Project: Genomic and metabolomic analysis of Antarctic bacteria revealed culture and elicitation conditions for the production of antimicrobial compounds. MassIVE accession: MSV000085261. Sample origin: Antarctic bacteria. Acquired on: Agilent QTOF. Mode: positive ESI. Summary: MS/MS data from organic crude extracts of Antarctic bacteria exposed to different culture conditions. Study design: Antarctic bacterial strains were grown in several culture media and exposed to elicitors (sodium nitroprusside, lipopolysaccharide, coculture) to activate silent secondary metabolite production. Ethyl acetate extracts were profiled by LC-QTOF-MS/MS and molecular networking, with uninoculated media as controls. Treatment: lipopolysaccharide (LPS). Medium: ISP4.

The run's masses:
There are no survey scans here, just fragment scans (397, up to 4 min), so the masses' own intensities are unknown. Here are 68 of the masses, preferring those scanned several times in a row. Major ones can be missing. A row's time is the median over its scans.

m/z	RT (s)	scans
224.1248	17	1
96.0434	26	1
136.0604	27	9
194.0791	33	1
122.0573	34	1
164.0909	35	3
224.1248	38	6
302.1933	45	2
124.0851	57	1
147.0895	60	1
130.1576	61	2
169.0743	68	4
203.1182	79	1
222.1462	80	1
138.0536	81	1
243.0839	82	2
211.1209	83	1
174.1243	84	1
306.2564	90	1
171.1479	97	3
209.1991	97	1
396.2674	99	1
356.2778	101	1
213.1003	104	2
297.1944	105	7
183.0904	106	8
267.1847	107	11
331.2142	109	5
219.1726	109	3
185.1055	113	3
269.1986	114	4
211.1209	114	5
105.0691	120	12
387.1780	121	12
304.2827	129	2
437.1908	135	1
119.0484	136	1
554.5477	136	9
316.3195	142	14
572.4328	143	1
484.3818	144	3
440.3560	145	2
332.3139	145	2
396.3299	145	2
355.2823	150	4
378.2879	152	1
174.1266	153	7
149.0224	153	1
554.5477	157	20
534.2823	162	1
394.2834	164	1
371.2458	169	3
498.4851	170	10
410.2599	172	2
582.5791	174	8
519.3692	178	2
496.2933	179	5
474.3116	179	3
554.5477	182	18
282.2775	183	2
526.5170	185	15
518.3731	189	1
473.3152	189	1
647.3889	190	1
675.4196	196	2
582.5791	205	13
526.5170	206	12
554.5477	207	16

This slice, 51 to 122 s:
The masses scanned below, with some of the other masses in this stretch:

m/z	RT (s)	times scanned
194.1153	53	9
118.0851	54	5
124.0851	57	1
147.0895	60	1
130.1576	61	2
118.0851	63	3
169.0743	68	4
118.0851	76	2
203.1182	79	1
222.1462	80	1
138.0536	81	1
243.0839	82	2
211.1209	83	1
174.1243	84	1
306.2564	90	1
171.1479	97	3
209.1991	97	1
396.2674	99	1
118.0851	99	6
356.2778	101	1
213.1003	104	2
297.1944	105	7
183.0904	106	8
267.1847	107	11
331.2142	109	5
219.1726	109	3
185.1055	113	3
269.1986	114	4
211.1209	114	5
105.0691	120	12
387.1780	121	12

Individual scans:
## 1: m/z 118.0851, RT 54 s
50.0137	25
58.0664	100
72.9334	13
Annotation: Ion formula probably C5H12NO2+.
Assigned peaks:
  58.0664: C3H8N+ (loss of C2H4O2)

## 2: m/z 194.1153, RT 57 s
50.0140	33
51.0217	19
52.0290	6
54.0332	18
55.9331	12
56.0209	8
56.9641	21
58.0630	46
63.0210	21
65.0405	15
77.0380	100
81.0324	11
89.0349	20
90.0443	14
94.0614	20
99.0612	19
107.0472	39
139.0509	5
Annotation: Ion formula probably C11H16NO2+.
Assigned peaks:
  51.0217: C4H3+
  54.0332: C3H4N+
  77.0380: C6H5+
  81.0324: C5H5O+
  107.0472: C7H7O+ (loss of C4H9NO)

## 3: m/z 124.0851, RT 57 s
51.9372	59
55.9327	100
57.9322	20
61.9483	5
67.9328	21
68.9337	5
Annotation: Reads as inorganic or metal-containing ion.

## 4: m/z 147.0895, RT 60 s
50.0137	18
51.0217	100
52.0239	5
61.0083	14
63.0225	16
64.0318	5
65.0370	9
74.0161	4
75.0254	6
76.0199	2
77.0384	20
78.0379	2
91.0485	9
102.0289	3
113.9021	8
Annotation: Ion C9H11N2+, likely [M+H]+ of C9H10N2; structure open.
Candidates for C9H10N2 [M+H]+, with the chance of each:
  Dimethylbenzimidazole, Cc1cc2nc[nH]c2cc1C: 0.49
  1,3-Dimethylpyrrolo[1,2-a]pyrazine, Cc1cn2cccc2c(C)n1: 0.06
  3,4-Dimethylpyrrolo[1,2-a]pyrazine, Cc1ncc2cccn2c1C: 0.05
  not listed: 0.40
Assigned peaks:
  51.0217: C4H3+ (loss of C5H8N2)
  63.0225: C5H3+ (loss of C4H8N2)
  65.0370: C5H5+ (loss of C4H6N2)
  77.0384: C6H5+ (loss of C3H6N2)

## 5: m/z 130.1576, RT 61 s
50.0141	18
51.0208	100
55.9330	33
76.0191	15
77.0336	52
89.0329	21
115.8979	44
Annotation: Ion formula probably C8H20N+. This scan alone may not settle the call. Much of the strong signal is not assigned to this ion.

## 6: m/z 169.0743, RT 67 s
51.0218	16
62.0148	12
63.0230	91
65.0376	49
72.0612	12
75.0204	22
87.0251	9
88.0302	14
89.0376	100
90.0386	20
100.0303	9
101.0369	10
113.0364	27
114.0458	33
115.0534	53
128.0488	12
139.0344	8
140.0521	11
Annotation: Tentatively Norharman, c1ccc2c(c1)[nH]c1cnccc12 (C11H8N2, [M+H]+).
Candidates for C11H8N2 [M+H]+, with the chance of each:
  Norharman, c1ccc2c(c1)[nH]c1cnccc12: 0.52
  C1=Cc2c[nH]c3cccc(c23)C=N1: 0.04
  not listed: 0.44
Assigned peaks:
  51.0218: C4H3+
  63.0230: C5H3+
  65.0376: C5H5+
  89.0376: C7H5+ (loss of C4H4N2)
  101.0369: C8H5+ (loss of C3H4N2)
  115.0534: C9H7+ (loss of C2H2N2)
  128.0488: C9H6N+ (loss of C2H3N)

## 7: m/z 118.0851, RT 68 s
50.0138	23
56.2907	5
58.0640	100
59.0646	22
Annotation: Ion formula probably C5H12NO2+.
Assigned peaks:
  58.0640: C3H8N+ (loss of C2H4O2)

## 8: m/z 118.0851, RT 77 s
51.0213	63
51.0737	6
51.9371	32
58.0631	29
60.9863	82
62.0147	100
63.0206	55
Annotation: Ion formula probably C5H12NO2+. This scan alone may not settle the call. Much of the strong signal is not assigned to this ion.

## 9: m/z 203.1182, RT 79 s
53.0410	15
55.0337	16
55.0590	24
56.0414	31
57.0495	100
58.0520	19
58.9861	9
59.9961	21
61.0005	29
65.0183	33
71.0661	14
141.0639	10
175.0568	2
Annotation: Ion formula probably C12H15N2O+. This scan alone may not settle the call. Much of the strong signal is not assigned to this ion.

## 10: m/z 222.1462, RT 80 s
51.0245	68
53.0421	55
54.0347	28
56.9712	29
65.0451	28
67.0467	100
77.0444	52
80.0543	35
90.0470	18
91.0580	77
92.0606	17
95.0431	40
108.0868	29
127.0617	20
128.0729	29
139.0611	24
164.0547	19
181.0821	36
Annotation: The ion is C13H20NO2+. This scan alone may not settle the call. Much of the strong signal is not assigned to this ion.

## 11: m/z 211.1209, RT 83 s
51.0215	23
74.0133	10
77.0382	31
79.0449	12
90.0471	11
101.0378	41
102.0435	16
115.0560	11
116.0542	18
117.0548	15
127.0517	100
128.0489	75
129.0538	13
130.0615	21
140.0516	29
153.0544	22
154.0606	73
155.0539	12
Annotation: Ion formula probably C14H15N2+. This scan alone may not settle the call. Much of the strong signal is not assigned to this ion.

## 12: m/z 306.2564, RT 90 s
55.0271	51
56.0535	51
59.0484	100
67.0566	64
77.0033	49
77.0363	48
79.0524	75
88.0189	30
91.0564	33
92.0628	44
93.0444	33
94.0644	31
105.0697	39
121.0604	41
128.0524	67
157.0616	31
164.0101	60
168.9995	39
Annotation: By mass alone: 105.0697 C8H9+, 59.0484 C3H7O+. Formula: undetermined. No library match.

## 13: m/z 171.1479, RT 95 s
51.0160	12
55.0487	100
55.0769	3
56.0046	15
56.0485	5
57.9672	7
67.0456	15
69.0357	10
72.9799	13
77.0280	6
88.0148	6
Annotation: The ion is C9H19N2O+. This scan alone may not settle the call. Much of the strong signal is not assigned to this ion.

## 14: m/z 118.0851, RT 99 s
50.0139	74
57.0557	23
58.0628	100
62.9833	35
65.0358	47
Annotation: Ion formula probably C5H12NO2+. Much of the strong signal is not assigned to this ion.

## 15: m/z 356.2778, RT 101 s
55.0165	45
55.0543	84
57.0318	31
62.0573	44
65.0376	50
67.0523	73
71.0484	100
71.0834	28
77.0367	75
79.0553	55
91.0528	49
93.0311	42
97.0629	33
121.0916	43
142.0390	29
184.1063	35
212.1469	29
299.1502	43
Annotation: Ion formula probably C20H38NO4+. Much of the strong signal is not assigned to this ion.

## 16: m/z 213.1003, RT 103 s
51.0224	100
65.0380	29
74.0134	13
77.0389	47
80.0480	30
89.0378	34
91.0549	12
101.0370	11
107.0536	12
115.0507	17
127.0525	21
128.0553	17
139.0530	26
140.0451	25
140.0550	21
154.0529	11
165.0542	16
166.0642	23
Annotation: Ion C13H13N2O+, likely [M+H]+ of C13H12N2O; structure open. This scan alone may not settle the call.
Candidates for C13H12N2O [M+H]+, with the chance of each:
  (4-phenyldiazenylphenyl)methanol, OCc1ccc(N=Nc2ccccc2)cc1: 0.07
  2-methyl-4-phenyldiazenylphenol, Cc1cc(N=Nc2ccccc2)ccc1O: 0.07
  not listed: 0.86
Assigned peaks:
  51.0224: C4H3+
  65.0380: C5H5+
  77.0389: C6H5+
  80.0480: C5H6N+
  89.0378: C7H5+
  91.0549: C7H7+
  101.0370: C8H5+
  127.0525: C10H7+ (loss of C3H6N2O)
  139.0530: C11H7+ (loss of C2H6N2O)
  166.0642: C12H8N+ (loss of CH5NO)

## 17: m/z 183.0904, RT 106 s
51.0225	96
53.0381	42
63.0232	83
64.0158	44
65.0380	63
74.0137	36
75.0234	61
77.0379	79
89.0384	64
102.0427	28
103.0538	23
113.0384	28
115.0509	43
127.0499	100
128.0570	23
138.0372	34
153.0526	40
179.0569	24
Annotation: Ion C12H11N2+, likely [M+H]+ of C12H10N2; structure open.
Candidates for C12H10N2 [M+H]+, with the chance of each:
  5,10-dihydrophenazine, c1ccc2c(c1)Nc1ccccc1N2: 0.07
  9H-carbazol-3-amine, Nc1ccc2[nH]c3ccccc3c2c1: 0.05
  not listed: 0.88
Assigned peaks:
  51.0225: C4H3+
  53.0381: C4H5+
  63.0232: C5H3+
  65.0380: C5H5+
  77.0379: C6H5+
  89.0384: C7H5+ (loss of C5H6N2)
  103.0538: C8H7+ (loss of C4H4N2)
  113.0384: C9H5+ (loss of C3H6N2)

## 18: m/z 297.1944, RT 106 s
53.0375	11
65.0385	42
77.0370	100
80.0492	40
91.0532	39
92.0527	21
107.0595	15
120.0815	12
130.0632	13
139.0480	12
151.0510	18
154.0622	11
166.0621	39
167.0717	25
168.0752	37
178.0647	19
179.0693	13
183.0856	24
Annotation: Ion C19H25N2O+, likely [M+H]+ of C19H24N2O; structure open.
Assigned peaks:
  53.0375: C4H5+
  65.0385: C5H5+
  77.0370: C6H5+
  80.0492: C5H6N+
  91.0532: C7H7+
  107.0595: C6H7N2+
  120.0815: C8H10N+
  130.0632: C9H8N+

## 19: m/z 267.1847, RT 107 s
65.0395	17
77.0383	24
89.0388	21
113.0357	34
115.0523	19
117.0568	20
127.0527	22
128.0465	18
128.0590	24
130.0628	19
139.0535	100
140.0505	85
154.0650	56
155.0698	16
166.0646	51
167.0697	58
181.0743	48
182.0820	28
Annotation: Probably not a sample metabolite as such: calcium adduct ion, CaC14H29NO+.

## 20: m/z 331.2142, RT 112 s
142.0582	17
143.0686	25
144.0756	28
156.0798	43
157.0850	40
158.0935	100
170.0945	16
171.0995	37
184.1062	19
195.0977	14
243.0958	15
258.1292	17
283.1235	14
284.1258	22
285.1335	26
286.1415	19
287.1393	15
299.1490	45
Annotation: Ion formula probably C23H27N2+. This scan alone may not settle the call. Much of the strong signal is not assigned to this ion.

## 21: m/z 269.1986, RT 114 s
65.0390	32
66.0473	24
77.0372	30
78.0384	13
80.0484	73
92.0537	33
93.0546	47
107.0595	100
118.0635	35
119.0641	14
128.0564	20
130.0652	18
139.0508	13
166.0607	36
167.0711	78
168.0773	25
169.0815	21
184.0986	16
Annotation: Likely 6PPD, CC(C)CC(C)Nc1ccc(Nc2ccccc2)cc1 (C18H24N2, [M+H]+). Class: Organonitrogen compounds.
Candidates for C18H24N2 [M+H]+, with the chance of each:
  6PPD, CC(C)CC(C)Nc1ccc(Nc2ccccc2)cc1: 0.85
  4-N-hexan-2-yl-1-N-phenylbenzene-1,4-diamine, CCCCC(C)Nc1ccc(Nc2ccccc2)cc1: 0.04
  not listed: 0.11
Assigned peaks:
  65.0390: C5H5+
  77.0372: C6H5+ phenyl
  80.0484: C5H6N+
  107.0595: C6H7N2+
  118.0635: C8H8N+
  130.0652: C9H8N+

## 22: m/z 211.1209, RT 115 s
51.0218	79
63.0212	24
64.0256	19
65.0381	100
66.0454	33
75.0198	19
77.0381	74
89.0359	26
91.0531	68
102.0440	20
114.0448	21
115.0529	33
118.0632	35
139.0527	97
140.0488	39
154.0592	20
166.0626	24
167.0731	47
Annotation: Ion C14H15N2+, likely [M+H]+ of C14H14N2; structure open.
Candidates for C14H14N2 [M+H]+, with the chance of each:
  N,N-diphenylaziridin-1-amine, c1ccc(N(c2ccccc2)N2CC2)cc1: 0.07
  2-ethenyl-1,1-diphenylhydrazine, C=CNN(c1ccccc1)c1ccccc1: 0.05
  not listed: 0.88
Assigned peaks:
  51.0218: C4H3+
  63.0212: C5H3+
  65.0381: C5H5+
  77.0381: C6H5+
  91.0531: C7H7+
  115.0529: C9H7+ (loss of C5H8N2)
  118.0632: C8H8N+ (loss of C6H7N)
  139.0527: C11H7+ (loss of C3H8N2)
  140.0488: C10H6N+ (loss of C4H9N)

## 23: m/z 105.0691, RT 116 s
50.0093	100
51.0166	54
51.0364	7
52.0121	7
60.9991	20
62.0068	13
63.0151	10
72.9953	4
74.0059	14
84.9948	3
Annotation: The ion is C8H9+. Much of the strong signal is not assigned to this ion.

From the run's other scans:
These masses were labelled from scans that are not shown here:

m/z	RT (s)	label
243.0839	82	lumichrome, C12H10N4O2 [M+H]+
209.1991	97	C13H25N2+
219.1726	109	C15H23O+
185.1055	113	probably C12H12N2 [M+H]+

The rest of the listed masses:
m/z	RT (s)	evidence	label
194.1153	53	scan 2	tentatively C11H16NO2+
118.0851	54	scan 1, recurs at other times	tentatively C5H12NO2+ (perhaps background, or a peak's tail)
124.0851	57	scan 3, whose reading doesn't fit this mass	no label
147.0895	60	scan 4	probably C9H10N2 [M+H]+
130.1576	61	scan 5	tentatively C8H20N+ (the spectrum may be mixed)
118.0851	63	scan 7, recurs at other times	tentatively C5H12NO2+ (perhaps background, or a peak's tail)
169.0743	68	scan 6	tentatively Norharman, C11H8N2 [M+H]+
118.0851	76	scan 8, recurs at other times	tentatively C5H12NO2+ (the spectrum may be mixed) (perhaps background, or a peak's tail)
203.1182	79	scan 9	tentatively C12H15N2O+ (the spectrum may be mixed)
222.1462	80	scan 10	probably C13H20NO2+ (the spectrum may be mixed)
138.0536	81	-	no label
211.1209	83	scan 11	tentatively C14H15N2+ (the spectrum may be mixed)
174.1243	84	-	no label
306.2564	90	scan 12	no label
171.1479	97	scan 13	probably C9H19N2O+ (the spectrum may be mixed)
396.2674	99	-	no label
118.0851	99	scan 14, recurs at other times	tentatively C5H12NO2+ (the spectrum may be mixed) (perhaps background, or a peak's tail)
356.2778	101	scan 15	tentatively C20H38NO4+ (the spectrum may be mixed)
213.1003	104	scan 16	probably C13H12N2O [M+H]+
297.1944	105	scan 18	probably C19H24N2O [M+H]+
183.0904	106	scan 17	probably C12H10N2 [M+H]+
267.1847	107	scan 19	probably a calcium adduct ion
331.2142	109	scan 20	tentatively C23H27N2+ (the spectrum may be mixed)
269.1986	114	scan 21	likely 6PPD, C18H24N2 [M+H]+, usually a lab contaminant
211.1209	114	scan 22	probably C14H14N2 [M+H]+
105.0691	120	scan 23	probably C8H9+ (the spectrum may be mixed)
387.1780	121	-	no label